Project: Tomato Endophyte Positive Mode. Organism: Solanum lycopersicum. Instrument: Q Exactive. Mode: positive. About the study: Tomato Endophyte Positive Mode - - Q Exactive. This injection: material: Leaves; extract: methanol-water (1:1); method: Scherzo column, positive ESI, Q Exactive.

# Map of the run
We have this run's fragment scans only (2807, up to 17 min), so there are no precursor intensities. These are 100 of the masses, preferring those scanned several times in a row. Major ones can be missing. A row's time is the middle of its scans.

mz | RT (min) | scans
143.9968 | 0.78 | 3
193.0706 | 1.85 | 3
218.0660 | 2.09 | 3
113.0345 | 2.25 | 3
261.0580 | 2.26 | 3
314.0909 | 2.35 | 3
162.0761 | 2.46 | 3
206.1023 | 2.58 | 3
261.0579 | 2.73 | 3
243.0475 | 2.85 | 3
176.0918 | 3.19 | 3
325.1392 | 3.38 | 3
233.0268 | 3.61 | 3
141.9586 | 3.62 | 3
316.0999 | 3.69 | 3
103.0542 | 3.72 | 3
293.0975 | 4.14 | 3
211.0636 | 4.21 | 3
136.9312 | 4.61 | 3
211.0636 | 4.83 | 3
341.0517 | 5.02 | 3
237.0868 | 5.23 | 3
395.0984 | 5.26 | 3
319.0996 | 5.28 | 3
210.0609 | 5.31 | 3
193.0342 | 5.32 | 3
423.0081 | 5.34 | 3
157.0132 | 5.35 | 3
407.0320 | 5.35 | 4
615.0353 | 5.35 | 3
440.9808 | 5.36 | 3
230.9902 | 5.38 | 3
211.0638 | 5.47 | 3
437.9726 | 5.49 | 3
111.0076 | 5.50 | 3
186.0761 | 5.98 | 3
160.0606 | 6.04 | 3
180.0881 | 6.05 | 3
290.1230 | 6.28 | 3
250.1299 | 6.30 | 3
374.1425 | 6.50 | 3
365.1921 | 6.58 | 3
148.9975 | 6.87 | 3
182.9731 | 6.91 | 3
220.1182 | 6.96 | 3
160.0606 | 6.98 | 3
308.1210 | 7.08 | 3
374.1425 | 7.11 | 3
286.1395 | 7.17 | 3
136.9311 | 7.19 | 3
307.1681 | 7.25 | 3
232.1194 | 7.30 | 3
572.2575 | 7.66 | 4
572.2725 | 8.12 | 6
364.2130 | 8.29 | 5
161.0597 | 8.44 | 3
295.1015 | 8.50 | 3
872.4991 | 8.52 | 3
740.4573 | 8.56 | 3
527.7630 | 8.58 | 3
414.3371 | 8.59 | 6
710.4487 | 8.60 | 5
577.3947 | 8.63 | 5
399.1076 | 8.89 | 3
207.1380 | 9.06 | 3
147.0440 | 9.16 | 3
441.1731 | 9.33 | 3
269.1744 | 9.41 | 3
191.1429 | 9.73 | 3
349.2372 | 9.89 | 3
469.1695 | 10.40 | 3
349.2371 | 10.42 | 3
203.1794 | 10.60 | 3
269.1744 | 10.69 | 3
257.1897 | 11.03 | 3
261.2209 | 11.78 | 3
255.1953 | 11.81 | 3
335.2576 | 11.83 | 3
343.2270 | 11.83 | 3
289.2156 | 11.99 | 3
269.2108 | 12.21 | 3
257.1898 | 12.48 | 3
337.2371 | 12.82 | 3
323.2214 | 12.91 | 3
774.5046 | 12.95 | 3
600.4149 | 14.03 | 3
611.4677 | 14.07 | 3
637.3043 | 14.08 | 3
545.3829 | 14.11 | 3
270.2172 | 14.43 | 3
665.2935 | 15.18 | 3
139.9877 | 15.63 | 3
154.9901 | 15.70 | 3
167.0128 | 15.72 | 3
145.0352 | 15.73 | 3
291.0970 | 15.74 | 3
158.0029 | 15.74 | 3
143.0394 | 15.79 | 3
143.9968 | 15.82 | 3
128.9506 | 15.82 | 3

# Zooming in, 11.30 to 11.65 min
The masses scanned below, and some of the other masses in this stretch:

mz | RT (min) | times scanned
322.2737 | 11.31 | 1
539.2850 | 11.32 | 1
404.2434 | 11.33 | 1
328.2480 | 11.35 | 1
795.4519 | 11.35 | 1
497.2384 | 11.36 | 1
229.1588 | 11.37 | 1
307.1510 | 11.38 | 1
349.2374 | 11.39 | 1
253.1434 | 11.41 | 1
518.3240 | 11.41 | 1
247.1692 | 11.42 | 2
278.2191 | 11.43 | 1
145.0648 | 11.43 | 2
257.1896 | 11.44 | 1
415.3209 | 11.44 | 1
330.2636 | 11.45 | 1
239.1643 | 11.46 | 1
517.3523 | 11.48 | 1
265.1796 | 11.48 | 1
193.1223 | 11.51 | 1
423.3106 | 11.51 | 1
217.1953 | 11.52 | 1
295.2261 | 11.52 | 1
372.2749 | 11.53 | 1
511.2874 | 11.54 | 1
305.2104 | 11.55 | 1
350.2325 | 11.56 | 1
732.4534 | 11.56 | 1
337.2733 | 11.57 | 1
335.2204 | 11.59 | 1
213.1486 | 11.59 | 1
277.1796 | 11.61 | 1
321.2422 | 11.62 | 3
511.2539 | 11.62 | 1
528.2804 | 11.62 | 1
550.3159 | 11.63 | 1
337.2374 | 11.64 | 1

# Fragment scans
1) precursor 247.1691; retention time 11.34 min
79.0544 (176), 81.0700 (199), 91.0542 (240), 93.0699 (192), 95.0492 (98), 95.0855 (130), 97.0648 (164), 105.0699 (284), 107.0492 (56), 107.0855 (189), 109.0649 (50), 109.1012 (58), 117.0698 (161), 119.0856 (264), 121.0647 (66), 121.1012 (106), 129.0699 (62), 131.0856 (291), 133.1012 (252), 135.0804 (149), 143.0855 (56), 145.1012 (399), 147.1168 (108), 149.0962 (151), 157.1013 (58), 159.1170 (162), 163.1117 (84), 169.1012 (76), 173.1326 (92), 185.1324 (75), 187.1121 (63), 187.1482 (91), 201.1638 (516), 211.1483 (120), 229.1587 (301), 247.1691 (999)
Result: Composition C16H23O2+; not identified further.
Fragment ions: 79.0544 C6H7+ (C10H16O2 lost); 81.0700 C6H9+ (C10H14O2 lost); 91.0542 C7H7+ (C9H16O2 lost); 93.0699 C7H9+ (C9H14O2 lost); 95.0492 C6H7O+ (C10H16O lost); 95.0855 C7H11+ (C9H12O2 lost); 97.0648 C6H9O+ (C10H14O lost); 105.0699 C8H9+ (C8H14O2 lost); 107.0492 C7H7O+ (C9H16O lost); 107.0855 C8H11+ (C8H12O2 lost); 109.0649 C7H9O+ (C9H14O lost); 109.1012 C8H13+ (C8H10O2 lost); 117.0698 C9H9+ (C7H14O2 lost); 119.0856 C9H11+ (C7H12O2 lost); 121.0647 C8H9O+ (C8H14O lost); 121.1012 C9H13+ (C7H10O2 lost); 129.0699 C10H9+ (C6H14O2 lost); 131.0856 C10H11+ (C6H12O2 lost); 133.1012 C10H13+ (C6H10O2 lost); 135.0804 C9H11O+ (C7H12O lost); 143.0855 C11H11+ (C5H12O2 lost); 145.1012 C11H13+ (C5H10O2 lost); 147.1168 C11H15+ (C5H8O2 lost); 149.0962 C10H13O+ (C6H10O lost); 157.1013 C12H13+ (C4H10O2 lost); 159.1170 C12H15+ (C4H8O2 lost); 163.1117 C11H15O+ (C5H8O lost); 169.1012 C13H13+; 173.1326 C13H17+ (C3H6O2 lost); 185.1324 C14H17+ (C2H6O2 lost); 187.1121 C13H15O+ (C3H8O lost); 187.1482 C14H19+ (C2H4O2 lost); 201.1638 C15H21+ (CH2O2 lost); 211.1483 C16H19+ (2 H2O lost); 229.1587 C16H21O+ (H2O lost); 247.1691 precursor

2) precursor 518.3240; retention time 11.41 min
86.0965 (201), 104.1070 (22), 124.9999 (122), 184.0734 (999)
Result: Lipid: LPC 18:3 (C26H48NO7P, [M+H]+).
Fragment ions: 86.0965 C5H12N+; 124.9999 C2H6O4P+; 184.0734 C5H15NO4P+

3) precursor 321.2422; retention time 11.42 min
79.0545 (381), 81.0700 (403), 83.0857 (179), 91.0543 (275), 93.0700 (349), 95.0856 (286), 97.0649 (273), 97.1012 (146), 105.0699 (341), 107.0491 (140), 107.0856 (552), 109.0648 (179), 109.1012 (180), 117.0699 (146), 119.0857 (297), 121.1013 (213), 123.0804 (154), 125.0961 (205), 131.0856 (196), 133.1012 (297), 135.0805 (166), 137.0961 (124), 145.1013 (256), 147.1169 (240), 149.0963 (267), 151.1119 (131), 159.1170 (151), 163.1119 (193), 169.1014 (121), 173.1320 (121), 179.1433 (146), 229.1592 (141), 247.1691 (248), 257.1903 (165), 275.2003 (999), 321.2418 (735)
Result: A weak lead: FA 18:4;O ethyl ester, C20H32O3, [M+H]+.
Fragment ions: 79.0545 C6H7+; 81.0700 C6H9+; 83.0857 C6H11+; 91.0543 C7H7+; 93.0700 C7H9+; 95.0856 C7H11+; 97.0649 C6H9O+; 97.1012 C7H13+; 105.0699 C8H9+; 107.0491 C7H7O+; 107.0856 C8H11+; 109.0648 C7H9O+; 109.1012 C8H13+; 117.0699 C9H9+; 119.0857 C9H11+; 121.1013 C9H13+; 123.0804 C8H11O+ (C12H22O2 lost); 125.0961 C8H13O+ (C12H20O2 lost); 131.0856 C10H11+ (C10H22O3 lost); 133.1012 C10H13+ (C10H20O3 lost); 135.0805 C9H11O+ (C11H22O2 lost); 137.0961 C9H13O+ (C11H20O2 lost); 145.1013 C11H13+ (C9H20O3 lost); 147.1169 C11H15+ (C9H18O3 lost); 149.0963 C10H13O+ (C10H20O2 lost); 151.1119 C10H15O+ (C10H18O2 lost); 159.1170 C12H15+ (C8H18O3 lost); 163.1119 C11H15O+ (C9H18O2 lost); 169.1014 C13H13+; 173.1320 C13H17+ (C7H16O3 lost); 179.1433 C12H19O+ (C8H14O2 lost); 247.1691 C16H23O2+ (C4H10O lost); 257.1903 C18H25O+; 275.2003 C18H27O2+ (C2H6O lost); 321.2418 precursor

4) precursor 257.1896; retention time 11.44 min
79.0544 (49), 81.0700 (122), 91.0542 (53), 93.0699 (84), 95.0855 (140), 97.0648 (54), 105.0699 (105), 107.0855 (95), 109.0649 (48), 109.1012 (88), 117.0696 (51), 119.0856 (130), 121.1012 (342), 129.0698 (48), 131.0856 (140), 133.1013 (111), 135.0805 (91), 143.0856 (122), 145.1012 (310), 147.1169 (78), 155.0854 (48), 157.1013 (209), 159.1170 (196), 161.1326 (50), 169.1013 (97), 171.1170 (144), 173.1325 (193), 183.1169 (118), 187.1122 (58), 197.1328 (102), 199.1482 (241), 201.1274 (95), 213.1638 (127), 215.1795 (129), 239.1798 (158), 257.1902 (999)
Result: Composition C18H25O+; not identified further. Likely class: Prenol lipids.
Fragment ions: 79.0544 C6H7+ (C12H18O lost); 81.0700 C6H9+ (C12H16O lost); 91.0542 C7H7+ (C11H18O lost); 93.0699 C7H9+ (C11H16O lost); 95.0855 C7H11+ (C11H14O lost); 97.0648 C6H9O+ (C12H16 lost); 105.0699 C8H9+ (C10H16O lost); 107.0855 C8H11+ (C10H14O lost); 109.0649 C7H9O+ (C11H16 lost); 109.1012 C8H13+ (C10H12O lost); 117.0696 C9H9+ (C9H16O lost); 119.0856 C9H11+ (C9H14O lost); 121.1012 C9H13+ (C9H12O lost); 129.0698 C10H9+ (C8H16O lost); 131.0856 C10H11+ (C8H14O lost); 133.1013 C10H13+ (C8H12O lost); 135.0805 C9H11O+ (C9H14 lost); 143.0856 C11H11+ (C7H14O lost); 145.1012 C11H13+ (C7H12O lost); 147.1169 C11H15+ (C7H10O lost); 155.0854 C12H11+ (C6H14O lost); 157.1013 C12H13+ (C6H12O lost); 159.1170 C12H15+ (C6H10O lost); 161.1326 C12H17+ (C6H8O lost); 169.1013 C13H13+ (C5H12O lost); 171.1170 C13H15+ (C5H10O lost); 173.1325 C13H17+ (C5H8O lost); 183.1169 C14H15+ (C4H10O lost); 187.1122 C13H15O+ (C5H10 lost); 197.1328 C15H17+ (C3H8O lost); 199.1482 C15H19+ (C3H6O lost); 201.1274 C14H17O+ (C4H8 lost); 213.1638 C16H21+ (C2H4O lost); 215.1795 C16H23+ (C2H2O lost); 239.1798 C18H23+ (H2O lost); 257.1902 precursor

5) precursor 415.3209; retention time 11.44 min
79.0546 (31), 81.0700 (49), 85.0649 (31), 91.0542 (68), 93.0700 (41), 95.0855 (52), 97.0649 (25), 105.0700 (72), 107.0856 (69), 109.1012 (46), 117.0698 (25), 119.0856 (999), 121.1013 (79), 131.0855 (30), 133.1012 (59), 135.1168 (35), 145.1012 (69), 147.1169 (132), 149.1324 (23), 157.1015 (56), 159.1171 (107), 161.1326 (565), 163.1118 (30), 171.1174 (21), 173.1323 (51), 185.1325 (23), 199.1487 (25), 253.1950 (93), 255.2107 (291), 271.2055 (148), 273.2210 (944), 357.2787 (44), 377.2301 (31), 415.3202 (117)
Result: Level 3: related to the [M+H]+ ion of Tigogenin, CC1CCC2(OC1)OC1CC3C4CCC5CC(O)CCC5(C)C4CCC3(C)C1C2C, with -H2 (-2.0157 Da). (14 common, 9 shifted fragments) Ion C27H43O3+, neutral C27H42O3. The formula is firmer than the structure.
Fragment ions: 79.0546 C6H7+; 81.0700 C6H9+; 91.0542 C7H7+; 93.0700 C7H9+; 95.0855 C7H11+; 105.0700 C8H9+; 107.0856 C8H11+; 109.1012 C8H13+; 117.0698 C9H9+; 119.0856 C9H11+; 121.1013 C9H13+; 131.0855 C10H11+; 133.1012 C10H13+; 135.1168 C10H15+; 145.1012 C11H13+; 147.1169 C11H15+; 149.1324 C11H17+; 157.1015 C12H13+; 159.1171 C12H15+; 161.1326 C12H17+; 171.1174 C13H15+; 173.1323 C13H17+; 185.1325 C14H17+; 199.1487 C15H19+; 253.1950 C19H25+ (C8H18O3 lost); 255.2107 C19H27+ (C8H16O3 lost); 271.2055 C19H27O+ (C8H16O2 lost); 273.2210 C19H29O+ (C8H14O2 lost); 415.3202 precursor

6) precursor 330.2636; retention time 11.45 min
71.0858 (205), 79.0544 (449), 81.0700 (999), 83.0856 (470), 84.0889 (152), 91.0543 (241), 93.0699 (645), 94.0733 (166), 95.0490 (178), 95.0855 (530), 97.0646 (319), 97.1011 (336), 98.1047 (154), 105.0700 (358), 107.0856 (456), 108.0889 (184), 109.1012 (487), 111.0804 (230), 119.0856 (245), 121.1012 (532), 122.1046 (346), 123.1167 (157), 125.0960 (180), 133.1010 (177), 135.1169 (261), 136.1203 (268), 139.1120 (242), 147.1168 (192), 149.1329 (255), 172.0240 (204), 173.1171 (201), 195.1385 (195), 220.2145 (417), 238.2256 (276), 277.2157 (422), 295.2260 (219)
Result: Likely formula C18H32O4 ([M+NH4]+, ion C18H36NO4+).
Fragment ions: 71.0858 C5H11+; 79.0544 C6H7+; 81.0700 C6H9+; 83.0856 C6H11+; 91.0543 C7H7+; 93.0699 C7H9+; 95.0490 C6H7O+; 95.0855 C7H11+; 97.0646 C6H9O+; 97.1011 C7H13+; 105.0700 C8H9+; 107.0856 C8H11+; 109.1012 C8H13+; 111.0804 C7H11O+; 119.0856 C9H11+; 121.1012 C9H13+; 123.1167 C9H15+; 125.0960 C8H13O+; 133.1010 C10H13+; 135.1169 C10H15+; 139.1120 C9H15O+ (C9H21NO3 lost); 147.1168 C11H15+; 149.1329 C11H17+; 173.1171 C9H17O3+ (C9H19NO lost); 277.2157 C18H29O2+ (2 H2O + NH3 lost); 295.2260 C18H31O3+ (H2O + NH3 lost)

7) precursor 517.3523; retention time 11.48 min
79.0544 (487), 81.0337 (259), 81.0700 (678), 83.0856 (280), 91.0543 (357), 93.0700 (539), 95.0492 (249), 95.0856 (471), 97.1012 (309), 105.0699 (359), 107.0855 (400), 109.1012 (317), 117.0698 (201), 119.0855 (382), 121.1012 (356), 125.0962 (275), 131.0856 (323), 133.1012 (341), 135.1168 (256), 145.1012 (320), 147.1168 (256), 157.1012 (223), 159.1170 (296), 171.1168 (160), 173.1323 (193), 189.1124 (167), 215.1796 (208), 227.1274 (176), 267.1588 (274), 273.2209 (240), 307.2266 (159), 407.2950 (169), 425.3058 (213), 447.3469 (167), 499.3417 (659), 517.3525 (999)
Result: Composition C31H49O6+; not identified further.
Fragment ions: 79.0544 C6H7+; 81.0337 C5H5O+; 81.0700 C6H9+; 83.0856 C6H11+; 91.0543 C7H7+; 93.0700 C7H9+; 95.0492 C6H7O+; 95.0856 C7H11+; 97.1012 C7H13+; 105.0699 C8H9+; 107.0855 C8H11+; 109.1012 C8H13+; 117.0698 C9H9+; 119.0855 C9H11+; 121.1012 C9H13+; 125.0962 C8H13O+; 131.0856 C10H11+; 133.1012 C10H13+; 135.1168 C10H15+; 145.1012 C11H13+; 147.1168 C11H15+; 157.1012 C12H13+; 159.1170 C12H15+; 171.1168 C13H15+; 173.1323 C13H17+; 189.1124 C9H17O4+; 215.1796 C16H23+; 227.1274 C12H19O4+; 267.1588 C15H23O4+; 273.2209 C19H29O+; 307.2266 C19H31O3+; 407.2950 C28H39O2+; 425.3058 C28H41O3+ (C3H8O3 lost); 447.3469 C28H47O4+ (C3H2O2 lost); 499.3417 C31H47O5+ (H2O lost); 517.3525 precursor

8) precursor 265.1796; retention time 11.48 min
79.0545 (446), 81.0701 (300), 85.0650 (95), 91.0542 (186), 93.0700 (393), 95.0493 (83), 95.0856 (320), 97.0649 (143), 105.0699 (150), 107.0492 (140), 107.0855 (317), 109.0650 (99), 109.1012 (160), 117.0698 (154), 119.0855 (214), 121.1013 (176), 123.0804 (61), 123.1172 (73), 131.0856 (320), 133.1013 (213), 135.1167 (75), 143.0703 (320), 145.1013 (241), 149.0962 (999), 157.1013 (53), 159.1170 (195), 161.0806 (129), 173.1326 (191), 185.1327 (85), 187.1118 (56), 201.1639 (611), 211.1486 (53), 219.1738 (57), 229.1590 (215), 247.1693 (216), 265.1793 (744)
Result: A weak lead: FA 16:4;O, C16H24O3, [M+H]+.
Fragment ions: 79.0545 C6H7+ (C10H18O3 lost); 81.0701 C6H9+ (C10H16O3 lost); 85.0650 C5H9O+ (C11H16O2 lost); 91.0542 C7H7+ (C9H18O3 lost); 93.0700 C7H9+ (C9H16O3 lost); 95.0493 C6H7O+ (C10H18O2 lost); 95.0856 C7H11+ (C9H14O3 lost); 97.0649 C6H9O+ (C10H16O2 lost); 105.0699 C8H9+ (C8H16O3 lost); 107.0492 C7H7O+ (C9H18O2 lost); 107.0855 C8H11+ (C8H14O3 lost); 109.0650 C7H9O+ (C9H16O2 lost); 109.1012 C8H13+ (C8H12O3 lost); 117.0698 C9H9+ (C7H16O3 lost); 119.0855 C9H11+ (C7H14O3 lost); 121.1013 C9H13+ (C7H12O3 lost); 123.0804 C8H11O+ (C8H14O2 lost); 123.1172 C9H15+ (C7H10O3 lost); 131.0856 C10H11+ (C6H14O3 lost); 133.1013 C10H13+ (C6H12O3 lost); 135.1167 C10H15+ (C6H10O3 lost); 143.0703 C7H11O3+ (C9H14 lost); 145.1013 C11H13+ (C5H12O3 lost); 149.0962 C10H13O+ (C6H12O2 lost); 159.1170 C12H15+ (C4H10O3 lost); 173.1326 C13H17+ (C3H8O3 lost); 185.1327 C14H17+; 187.1118 C13H15O+; 201.1639 C15H21+ (CH2O2 + H2O lost); 211.1486 C16H19+ (3 H2O lost); 219.1738 C15H23O+ (CH2O2 lost); 229.1590 C16H21O+ (2 H2O lost); 247.1693 C16H23O2+ (H2O lost); 265.1793 precursor

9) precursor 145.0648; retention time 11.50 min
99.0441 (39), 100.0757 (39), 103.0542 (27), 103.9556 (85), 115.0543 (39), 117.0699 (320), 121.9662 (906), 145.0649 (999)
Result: Composition C10H9O+; not identified further.

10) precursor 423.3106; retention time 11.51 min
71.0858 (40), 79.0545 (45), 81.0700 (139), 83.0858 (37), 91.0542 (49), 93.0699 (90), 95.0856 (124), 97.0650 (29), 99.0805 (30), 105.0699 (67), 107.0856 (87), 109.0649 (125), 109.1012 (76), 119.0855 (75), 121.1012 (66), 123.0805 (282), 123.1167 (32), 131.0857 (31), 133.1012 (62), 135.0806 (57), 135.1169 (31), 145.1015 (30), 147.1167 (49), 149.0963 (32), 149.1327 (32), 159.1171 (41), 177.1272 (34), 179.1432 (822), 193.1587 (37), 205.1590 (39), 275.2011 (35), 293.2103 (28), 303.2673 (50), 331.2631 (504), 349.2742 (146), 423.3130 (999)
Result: Composition C25H43O5+; not identified further.
Fragment ions: 71.0858 C5H11+; 79.0545 C6H7+; 81.0700 C6H9+; 83.0858 C6H11+; 91.0542 C7H7+; 93.0699 C7H9+; 95.0856 C7H11+; 105.0699 C8H9+; 107.0856 C8H11+; 109.0649 C7H9O+; 109.1012 C8H13+; 119.0855 C9H11+; 121.1012 C9H13+; 123.0805 C8H11O+; 133.1012 C10H13+; 135.0806 C9H11O+; 147.1167 C11H15+; 159.1171 C12H15+; 177.1272 C12H17O+; 179.1432 C12H19O+; 193.1587 C13H21O+; 205.1590 C14H21O+; 275.2011 C18H27O2+ (C7H16O3 lost); 303.2673 C21H35O+ (C4H8O4 lost); 331.2631 C22H35O2+ (C3H8O3 lost); 349.2742 C22H37O3+ (C3H6O2 lost); 423.3130 precursor

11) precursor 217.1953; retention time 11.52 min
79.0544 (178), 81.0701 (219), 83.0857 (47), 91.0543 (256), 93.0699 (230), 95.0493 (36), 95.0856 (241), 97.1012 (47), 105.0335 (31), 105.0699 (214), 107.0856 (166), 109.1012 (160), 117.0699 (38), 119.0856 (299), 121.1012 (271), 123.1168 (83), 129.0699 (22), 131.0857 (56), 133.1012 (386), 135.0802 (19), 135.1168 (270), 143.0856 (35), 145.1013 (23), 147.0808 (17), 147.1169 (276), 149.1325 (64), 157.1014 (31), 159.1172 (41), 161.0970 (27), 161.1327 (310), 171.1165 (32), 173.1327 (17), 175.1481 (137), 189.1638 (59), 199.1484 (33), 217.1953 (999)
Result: Composition C16H25+; not identified further.
Fragment ions: 79.0544 C6H7+ (C10H18 lost); 81.0701 C6H9+ (C10H16 lost); 83.0857 C6H11+ (C10H14 lost); 91.0543 C7H7+ (C9H18 lost); 93.0699 C7H9+ (C9H16 lost); 95.0856 C7H11+ (C9H14 lost); 97.1012 C7H13+ (C9H12 lost); 105.0699 C8H9+ (C8H16 lost); 107.0856 C8H11+ (C8H14 lost); 109.1012 C8H13+ (C8H12 lost); 117.0699 C9H9+ (C7H16 lost); 119.0856 C9H11+ (C7H14 lost); 121.1012 C9H13+ (C7H12 lost); 123.1168 C9H15+ (C7H10 lost); 131.0857 C10H11+ (C6H14 lost); 133.1012 C10H13+ (C6H12 lost); 135.1168 C10H15+ (C6H10 lost); 145.1013 C11H13+ (C5H12 lost); 147.1169 C11H15+ (C5H10 lost); 149.1325 C11H17+ (C5H8 lost); 159.1172 C12H15+ (C4H10 lost); 161.1327 C12H17+ (C4H8 lost); 173.1327 C13H17+ (C3H8 lost); 175.1481 C13H19+ (C3H6 lost); 189.1638 C14H21+ (C2H4 lost); 217.1953 precursor

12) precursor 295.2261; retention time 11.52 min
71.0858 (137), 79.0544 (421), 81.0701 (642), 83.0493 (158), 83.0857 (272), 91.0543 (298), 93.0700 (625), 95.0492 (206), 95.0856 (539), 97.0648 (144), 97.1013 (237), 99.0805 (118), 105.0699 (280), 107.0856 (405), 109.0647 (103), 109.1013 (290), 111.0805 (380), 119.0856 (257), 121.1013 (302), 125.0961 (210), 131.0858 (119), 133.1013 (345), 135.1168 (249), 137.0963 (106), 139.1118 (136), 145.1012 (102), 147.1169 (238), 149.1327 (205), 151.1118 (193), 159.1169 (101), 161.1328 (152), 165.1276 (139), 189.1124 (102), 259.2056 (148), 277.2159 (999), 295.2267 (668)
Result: Comes out with scan 6, and the two masses fit one molecule, C18H32O4, as [M+NH4]+ there and [M+H-H2O]+ here. That would make the ion C18H31O3+.
Fragment ions: 71.0858 C5H11+; 79.0544 C6H7+; 81.0701 C6H9+; 83.0493 C5H7O+; 83.0857 C6H11+; 91.0543 C7H7+; 93.0700 C7H9+; 95.0492 C6H7O+; 95.0856 C7H11+; 97.0648 C6H9O+ (C12H22O2 lost); 97.1013 C7H13+ (C11H18O3 lost); 99.0805 C6H11O+ (C12H20O2 lost); 105.0699 C8H9+ (C10H22O3 lost); 107.0856 C8H11+ (C10H20O3 lost); 109.0647 C7H9O+ (C11H22O2 lost); 109.1013 C8H13+ (C10H18O3 lost); 111.0805 C7H11O+ (C11H20O2 lost); 119.0856 C9H11+ (C9H20O3 lost); 121.1013 C9H13+ (C9H18O3 lost); 125.0961 C8H13O+ (C10H18O2 lost); 131.0858 C10H11+; 133.1013 C10H13+ (C8H18O3 lost); 135.1168 C10H15+ (C8H16O3 lost); 137.0963 C9H13O+ (C9H18O2 lost); 139.1118 C9H15O+ (C9H16O2 lost); 145.1012 C11H13+; 147.1169 C11H15+ (C7H16O3 lost); 149.1327 C11H17+ (C7H14O3 lost); 151.1118 C10H15O+ (C8H16O2 lost); 159.1169 C12H15+; 161.1328 C12H17+ (C6H14O3 lost); 165.1276 C11H17O+ (C7H14O2 lost); 259.2056 C18H27O+ (2 H2O lost); 277.2159 C18H29O2+ (H2O lost); 295.2267 precursor

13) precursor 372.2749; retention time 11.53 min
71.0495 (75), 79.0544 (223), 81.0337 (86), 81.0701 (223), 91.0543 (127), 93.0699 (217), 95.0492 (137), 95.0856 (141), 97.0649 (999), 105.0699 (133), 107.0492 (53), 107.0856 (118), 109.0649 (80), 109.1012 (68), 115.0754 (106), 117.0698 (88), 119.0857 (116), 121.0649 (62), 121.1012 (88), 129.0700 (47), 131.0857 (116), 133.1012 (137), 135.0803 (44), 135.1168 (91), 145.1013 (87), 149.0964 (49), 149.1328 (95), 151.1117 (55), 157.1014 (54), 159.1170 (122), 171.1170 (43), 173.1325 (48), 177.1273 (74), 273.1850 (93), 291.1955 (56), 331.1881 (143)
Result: Likely formula C20H34O5 ([M+NH4]+, ion C20H38NO5+).
Fragment ions: 71.0495 C4H7O+; 79.0544 C6H7+; 81.0337 C5H5O+; 81.0701 C6H9+; 91.0543 C7H7+; 93.0699 C7H9+; 95.0492 C6H7O+; 95.0856 C7H11+; 97.0649 C6H9O+; 105.0699 C8H9+; 107.0492 C7H7O+; 107.0856 C8H11+; 109.0649 C7H9O+; 109.1012 C8H13+; 115.0754 C6H11O2+; 117.0698 C9H9+; 119.0857 C9H11+; 121.0649 C8H9O+; 121.1012 C9H13+; 129.0700 C10H9+; 131.0857 C10H11+; 133.1012 C10H13+; 135.0803 C9H11O+; 135.1168 C10H15+; 145.1013 C11H13+; 149.0964 C10H13O+; 149.1328 C11H17+; 151.1117 C10H15O+; 157.1014 C12H13+; 159.1170 C12H15+; 171.1170 C13H15+; 173.1325 C13H17+; 177.1273 C12H17O+; 273.1850 C18H25O2+; 291.1955 C18H27O3+
Ranked candidates for C20H34O5 [M+NH4]+: CCOC(=O)CCCCCCCC1OC1CC1OC1CC1OC1CC: 0.19; other: 0.81

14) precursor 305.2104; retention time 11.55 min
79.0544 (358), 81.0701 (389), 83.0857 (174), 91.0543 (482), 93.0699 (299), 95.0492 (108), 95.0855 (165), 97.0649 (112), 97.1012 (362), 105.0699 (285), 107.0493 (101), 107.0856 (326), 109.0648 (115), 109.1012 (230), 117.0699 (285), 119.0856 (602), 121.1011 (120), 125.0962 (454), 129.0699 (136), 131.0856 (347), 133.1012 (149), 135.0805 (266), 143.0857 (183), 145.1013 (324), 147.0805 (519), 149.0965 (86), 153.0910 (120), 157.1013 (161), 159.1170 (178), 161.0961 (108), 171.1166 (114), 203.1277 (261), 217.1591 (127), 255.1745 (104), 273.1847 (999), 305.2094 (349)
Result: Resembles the [M+H-H2O]+ spectrum of FA 18:3;O2 (m/z 293.2111); the precursor differs by +C. 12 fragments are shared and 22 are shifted. Ion formula C19H29O3+. The link is tentative.
Fragment ions: 79.0544 C6H7+; 81.0701 C6H9+; 83.0857 C6H11+; 91.0543 C7H7+; 93.0699 C7H9+; 95.0492 C6H7O+; 95.0855 C7H11+; 97.0649 C6H9O+; 97.1012 C7H13+; 105.0699 C8H9+; 107.0493 C7H7O+ (C12H22O2 lost); 107.0856 C8H11+ (C11H18O3 lost); 109.0648 C7H9O+ (C12H20O2 lost); 109.1012 C8H13+ (C11H16O3 lost); 117.0699 C9H9+ (C10H20O3 lost); 119.0856 C9H11+ (C10H18O3 lost); 121.1011 C9H13+ (C10H16O3 lost); 125.0962 C8H13O+ (C11H16O2 lost); 129.0699 C10H9+ (C9H20O3 lost); 131.0856 C10H11+ (C9H18O3 lost); 133.1012 C10H13+ (C9H16O3 lost); 135.0805 C9H11O+ (C10H18O2 lost); 143.0857 C11H11+ (C8H18O3 lost); 145.1013 C11H13+ (C8H16O3 lost); 147.0805 C10H11O+ (C9H18O2 lost); 149.0965 C10H13O+ (C9H16O2 lost); 157.1013 C12H13+ (C7H16O3 lost); 159.1170 C12H15+ (C7H14O3 lost); 161.0961 C11H13O+ (C8H16O2 lost); 171.1166 C13H15+ (C6H14O3 lost); 305.2094 precursor

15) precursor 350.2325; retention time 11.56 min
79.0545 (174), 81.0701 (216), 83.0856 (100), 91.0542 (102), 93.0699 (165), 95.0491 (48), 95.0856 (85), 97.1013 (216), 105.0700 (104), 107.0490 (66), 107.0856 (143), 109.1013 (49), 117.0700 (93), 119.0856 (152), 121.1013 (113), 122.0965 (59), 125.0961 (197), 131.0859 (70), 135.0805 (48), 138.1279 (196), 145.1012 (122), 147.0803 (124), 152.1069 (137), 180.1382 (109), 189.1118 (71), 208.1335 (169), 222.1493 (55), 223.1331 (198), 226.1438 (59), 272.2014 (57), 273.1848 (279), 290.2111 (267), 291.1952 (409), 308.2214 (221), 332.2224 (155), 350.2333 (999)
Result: Composition C20H32NO4+; not identified further.
Fragment ions: 79.0545 C6H7+; 81.0701 C6H9+; 83.0856 C6H11+; 91.0542 C7H7+; 93.0699 C7H9+; 95.0491 C6H7O+; 95.0856 C7H11+; 97.1013 C7H13+; 105.0700 C8H9+; 107.0490 C7H7O+; 107.0856 C8H11+; 109.1013 C8H13+; 117.0700 C9H9+; 119.0856 C9H11+; 121.1013 C9H13+; 122.0965 C8H12N+; 125.0961 C8H13O+; 131.0859 C10H11+; 135.0805 C9H11O+; 138.1279 C9H16N+; 145.1012 C11H13+; 147.0803 C10H11O+; 152.1069 C9H14NO+ (C11H18O3 lost); 180.1382 C11H18NO+ (C9H14O3 lost); 189.1118 C9H17O4+ (C11H15N lost); 208.1335 C12H18NO2+ (C8H14O2 lost); 222.1493 C13H20NO2+ (C7H12O2 lost); 223.1331 C13H19O3+ (C7H13NO lost); 226.1438 C12H20NO3+ (C8H12O lost); 272.2014 C18H26NO+ (C2H6O3 lost); 273.1848 C18H25O2+ (C2H7NO2 lost); 290.2111 C18H28NO2+ (C2H4O2 lost); 291.1952 C18H27O3+ (C2H5NO lost); 308.2214 C18H30NO3+ (C2H2O lost); 332.2224 C20H30NO3+ (H2O lost); 350.2333 precursor

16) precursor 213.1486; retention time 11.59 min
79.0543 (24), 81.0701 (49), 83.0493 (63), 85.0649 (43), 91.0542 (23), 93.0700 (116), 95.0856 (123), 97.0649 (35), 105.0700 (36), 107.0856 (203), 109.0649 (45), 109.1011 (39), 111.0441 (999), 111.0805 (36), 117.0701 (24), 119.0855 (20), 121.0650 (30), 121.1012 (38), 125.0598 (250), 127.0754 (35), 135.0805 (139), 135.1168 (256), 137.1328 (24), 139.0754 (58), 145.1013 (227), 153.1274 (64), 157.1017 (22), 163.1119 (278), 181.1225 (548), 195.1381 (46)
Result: Composition C12H21O3+; not identified further.
Fragment ions: 81.0701 C6H9+ (C6H12O3 lost); 83.0493 C5H7O+ (C7H14O2 lost); 85.0649 C5H9O+ (C7H12O2 lost); 93.0700 C7H9+ (C5H12O3 lost); 95.0856 C7H11+ (C5H10O3 lost); 107.0856 C8H11+ (C4H10O3 lost); 109.0649 C7H9O+ (C5H12O2 lost); 111.0441 C6H7O2+ (C6H14O lost); 125.0598 C7H9O2+ (C5H12O lost); 135.0805 C9H11O+; 135.1168 C10H15+ (C2H6O3 lost); 139.0754 C8H11O2+ (C4H10O lost); 145.1013 C11H13+; 153.1274 C10H17O+ (C2H4O2 lost); 163.1119 C11H15O+; 181.1225 C11H17O2+ (CH4O lost); 195.1381 C12H19O2+ (H2O lost)

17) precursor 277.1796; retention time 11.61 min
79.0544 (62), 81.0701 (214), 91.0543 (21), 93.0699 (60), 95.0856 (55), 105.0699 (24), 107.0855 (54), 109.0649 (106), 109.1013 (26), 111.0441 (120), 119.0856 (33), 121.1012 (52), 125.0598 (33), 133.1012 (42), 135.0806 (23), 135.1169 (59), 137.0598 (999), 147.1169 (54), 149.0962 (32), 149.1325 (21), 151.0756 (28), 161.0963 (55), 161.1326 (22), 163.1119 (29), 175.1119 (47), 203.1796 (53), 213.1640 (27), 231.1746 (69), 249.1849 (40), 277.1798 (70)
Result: Composition C17H25O3+; not identified further.
Fragment ions: 79.0544 C6H7+ (C11H18O3 lost); 81.0701 C6H9+ (C11H16O3 lost); 93.0699 C7H9+ (C10H16O3 lost); 95.0856 C7H11+ (C10H14O3 lost); 107.0855 C8H11+ (C9H14O3 lost); 109.0649 C7H9O+ (C10H16O2 lost); 111.0441 C6H7O2+ (C11H18O lost); 121.1012 C9H13+ (C8H12O3 lost); 133.1012 C10H13+ (C7H12O3 lost); 135.1169 C10H15+ (C7H10O3 lost); 137.0598 C8H9O2+ (C9H16O lost); 147.1169 C11H15+ (C6H10O3 lost); 161.0963 C11H13O+ (C6H12O2 lost); 175.1119 C12H15O+ (C5H10O2 lost); 203.1796 C15H23+ (C2H2O3 lost); 231.1746 C16H23O+ (CH2O2 lost); 277.1798 precursor

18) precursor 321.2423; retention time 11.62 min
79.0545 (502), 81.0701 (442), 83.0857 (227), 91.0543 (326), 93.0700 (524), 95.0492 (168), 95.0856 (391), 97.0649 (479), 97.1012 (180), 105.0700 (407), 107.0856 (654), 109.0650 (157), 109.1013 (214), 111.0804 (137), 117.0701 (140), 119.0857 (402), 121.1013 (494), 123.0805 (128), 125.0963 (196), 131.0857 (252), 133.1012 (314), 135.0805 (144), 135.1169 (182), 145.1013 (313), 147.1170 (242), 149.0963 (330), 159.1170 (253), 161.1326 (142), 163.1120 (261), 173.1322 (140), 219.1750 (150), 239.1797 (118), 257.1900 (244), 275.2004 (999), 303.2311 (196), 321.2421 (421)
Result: A weak lead: FA 18:4;O ethyl ester, C20H32O3, [M+H]+.
Fragment ions: 79.0545 C6H7+; 81.0701 C6H9+; 83.0857 C6H11+; 91.0543 C7H7+; 93.0700 C7H9+; 95.0492 C6H7O+; 95.0856 C7H11+; 97.0649 C6H9O+; 97.1012 C7H13+; 105.0700 C8H9+; 107.0856 C8H11+; 109.0650 C7H9O+; 109.1013 C8H13+; 111.0804 C7H11O+; 117.0701 C9H9+; 119.0857 C9H11+; 121.1013 C9H13+; 123.0805 C8H11O+ (C12H22O2 lost); 125.0963 C8H13O+ (C12H20O2 lost); 131.0857 C10H11+ (C10H22O3 lost); 133.1012 C10H13+ (C10H20O3 lost); 135.0805 C9H11O+ (C11H22O2 lost); 135.1169 C10H15+ (C10H18O3 lost); 145.1013 C11H13+ (C9H20O3 lost); 147.1170 C11H15+ (C9H18O3 lost); 149.0963 C10H13O+ (C10H20O2 lost); 159.1170 C12H15+ (C8H18O3 lost); 161.1326 C12H17+ (C8H16O3 lost); 163.1120 C11H15O+ (C9H18O2 lost); 173.1322 C13H17+ (C7H16O3 lost); 219.1750 C15H23O+ (C5H10O2 lost); 239.1797 C18H23+; 257.1900 C18H25O+; 275.2004 C18H27O2+ (C2H6O lost); 303.2311 C20H31O2+ (H2O lost); 321.2421 precursor

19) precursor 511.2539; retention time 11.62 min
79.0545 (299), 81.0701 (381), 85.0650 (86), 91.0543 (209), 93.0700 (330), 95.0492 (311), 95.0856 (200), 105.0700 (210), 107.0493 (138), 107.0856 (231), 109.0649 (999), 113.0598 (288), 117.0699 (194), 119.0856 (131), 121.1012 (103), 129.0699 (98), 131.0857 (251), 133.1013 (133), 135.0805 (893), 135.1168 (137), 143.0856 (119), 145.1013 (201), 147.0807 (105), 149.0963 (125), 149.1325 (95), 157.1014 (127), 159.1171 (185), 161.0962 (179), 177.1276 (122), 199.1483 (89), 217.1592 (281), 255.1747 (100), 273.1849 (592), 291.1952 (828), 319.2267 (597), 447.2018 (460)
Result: Composition C26H39O10+; not identified further.
Fragment ions: 79.0545 C6H7+; 81.0701 C6H9+; 85.0650 C5H9O+; 91.0543 C7H7+; 93.0700 C7H9+; 95.0492 C6H7O+; 95.0856 C7H11+; 105.0700 C8H9+; 107.0493 C7H7O+; 107.0856 C8H11+; 109.0649 C7H9O+; 113.0598 C6H9O2+; 117.0699 C9H9+; 119.0856 C9H11+; 121.1012 C9H13+; 129.0699 C10H9+; 131.0857 C10H11+; 133.1013 C10H13+; 135.0805 C9H11O+; 135.1168 C10H15+; 143.0856 C11H11+; 145.1013 C11H13+; 147.0807 C10H11O+; 149.0963 C10H13O+; 149.1325 C11H17+; 157.1014 C12H13+; 159.1171 C12H15+; 161.0962 C11H13O+; 177.1276 C12H17O+; 199.1483 C15H19+; 217.1592 C15H21O+; 255.1747 C18H23O+; 273.1849 C18H25O2+; 291.1952 C18H27O3+; 319.2267 C20H31O3+ (C6H8O7 lost); 447.2018 C24H31O8+

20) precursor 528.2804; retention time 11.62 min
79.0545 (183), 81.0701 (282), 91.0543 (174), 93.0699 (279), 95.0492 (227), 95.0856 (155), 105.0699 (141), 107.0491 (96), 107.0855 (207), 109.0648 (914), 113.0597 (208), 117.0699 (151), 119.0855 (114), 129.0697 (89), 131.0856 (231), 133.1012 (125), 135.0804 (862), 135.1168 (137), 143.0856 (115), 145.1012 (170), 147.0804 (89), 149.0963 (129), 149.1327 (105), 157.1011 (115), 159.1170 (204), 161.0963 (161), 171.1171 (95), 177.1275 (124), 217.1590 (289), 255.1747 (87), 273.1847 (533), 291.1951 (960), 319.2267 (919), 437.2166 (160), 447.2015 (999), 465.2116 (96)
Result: Likely formula C26H38O10 ([M+NH4]+, ion C26H42NO10+).
Fragment ions: 79.0545 C6H7+; 81.0701 C6H9+; 91.0543 C7H7+; 93.0699 C7H9+; 95.0492 C6H7O+; 95.0856 C7H11+; 105.0699 C8H9+; 107.0491 C7H7O+; 107.0855 C8H11+; 109.0648 C7H9O+; 113.0597 C6H9O2+; 117.0699 C9H9+; 119.0855 C9H11+; 129.0697 C10H9+; 131.0856 C10H11+; 133.1012 C10H13+; 135.0804 C9H11O+; 135.1168 C10H15+; 143.0856 C11H11+; 145.1012 C11H13+; 147.0804 C10H11O+; 149.0963 C10H13O+; 149.1327 C11H17+; 157.1011 C12H13+; 159.1170 C12H15+; 161.0963 C11H13O+; 171.1171 C13H15+; 177.1275 C12H17O+; 217.1590 C15H21O+; 255.1747 C18H23O+; 273.1847 C18H25O2+; 291.1951 C18H27O3+; 319.2267 C20H31O3+; 437.2166 C23H33O8+ (C3H9NO2 lost); 447.2015 C24H31O8+; 465.2116 C24H33O9+

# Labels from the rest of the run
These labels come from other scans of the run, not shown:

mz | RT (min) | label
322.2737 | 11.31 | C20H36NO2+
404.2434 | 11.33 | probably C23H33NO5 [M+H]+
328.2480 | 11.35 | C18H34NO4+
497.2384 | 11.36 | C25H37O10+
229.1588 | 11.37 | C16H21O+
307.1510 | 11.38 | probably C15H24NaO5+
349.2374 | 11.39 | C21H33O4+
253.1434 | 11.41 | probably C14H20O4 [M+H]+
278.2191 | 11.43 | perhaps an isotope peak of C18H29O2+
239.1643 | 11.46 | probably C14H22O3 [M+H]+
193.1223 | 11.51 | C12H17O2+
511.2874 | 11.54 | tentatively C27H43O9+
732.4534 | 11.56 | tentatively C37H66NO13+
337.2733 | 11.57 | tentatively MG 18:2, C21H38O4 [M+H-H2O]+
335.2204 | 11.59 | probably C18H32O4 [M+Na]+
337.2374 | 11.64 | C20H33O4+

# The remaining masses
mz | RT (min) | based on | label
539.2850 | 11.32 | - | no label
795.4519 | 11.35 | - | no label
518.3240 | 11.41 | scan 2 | LPC 18:3, C26H48NO7P [M+H]+
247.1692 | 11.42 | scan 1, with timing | probably [M+H-H2O]+ of the molecule that gives 265.1796 (tentatively FA 16:4;O)
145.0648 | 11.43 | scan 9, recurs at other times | probably C10H9O+ (perhaps background, or a peak's tail)
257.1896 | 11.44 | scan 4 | C18H25O+
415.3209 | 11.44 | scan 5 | probably C27H42O3 [M+H]+
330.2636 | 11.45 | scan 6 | probably C18H32O4 [M+NH4]+
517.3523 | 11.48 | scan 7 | C31H49O6+
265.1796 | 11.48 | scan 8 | tentatively FA 16:4;O, C16H24O3 [M+H]+
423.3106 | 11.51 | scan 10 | C25H43O5+
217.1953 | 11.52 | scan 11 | C16H25+
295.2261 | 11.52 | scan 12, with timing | probably [M+H-H2O]+ of the molecule that gives 330.2636 (C18H32O4)
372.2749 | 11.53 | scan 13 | probably C20H34O5 [M+NH4]+
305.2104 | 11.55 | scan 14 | C19H29O3+
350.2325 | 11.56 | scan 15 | C20H32NO4+
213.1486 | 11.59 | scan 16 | C12H21O3+
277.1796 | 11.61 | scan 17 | C17H25O3+
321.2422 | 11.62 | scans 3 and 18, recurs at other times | tentatively FA 18:4;O ethyl ester, C20H32O3 [M+H]+ (perhaps background, or a peak's tail)
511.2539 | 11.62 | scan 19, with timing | probably [M+H]+ of the molecule that gives 528.2804 (C26H38O10)
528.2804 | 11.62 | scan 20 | probably C26H38O10 [M+NH4]+
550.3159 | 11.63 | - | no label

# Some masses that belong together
- At 11.45 min, 2 masses probably come from one molecule, C18H32O4: 330.2636 [M+NH4]+ and 295.2261 [M+H-H2O]+.
- At 11.48 min, 2 masses probably come from one molecule, tentatively FA 16:4;O (C16H24O3): 265.1796 [M+H]+ and 247.1692 [M+H-H2O]+.
- At 11.62 min, 2 masses probably come from one molecule, C26H38O10: 528.2804 [M+NH4]+ and 511.2539 [M+H]+.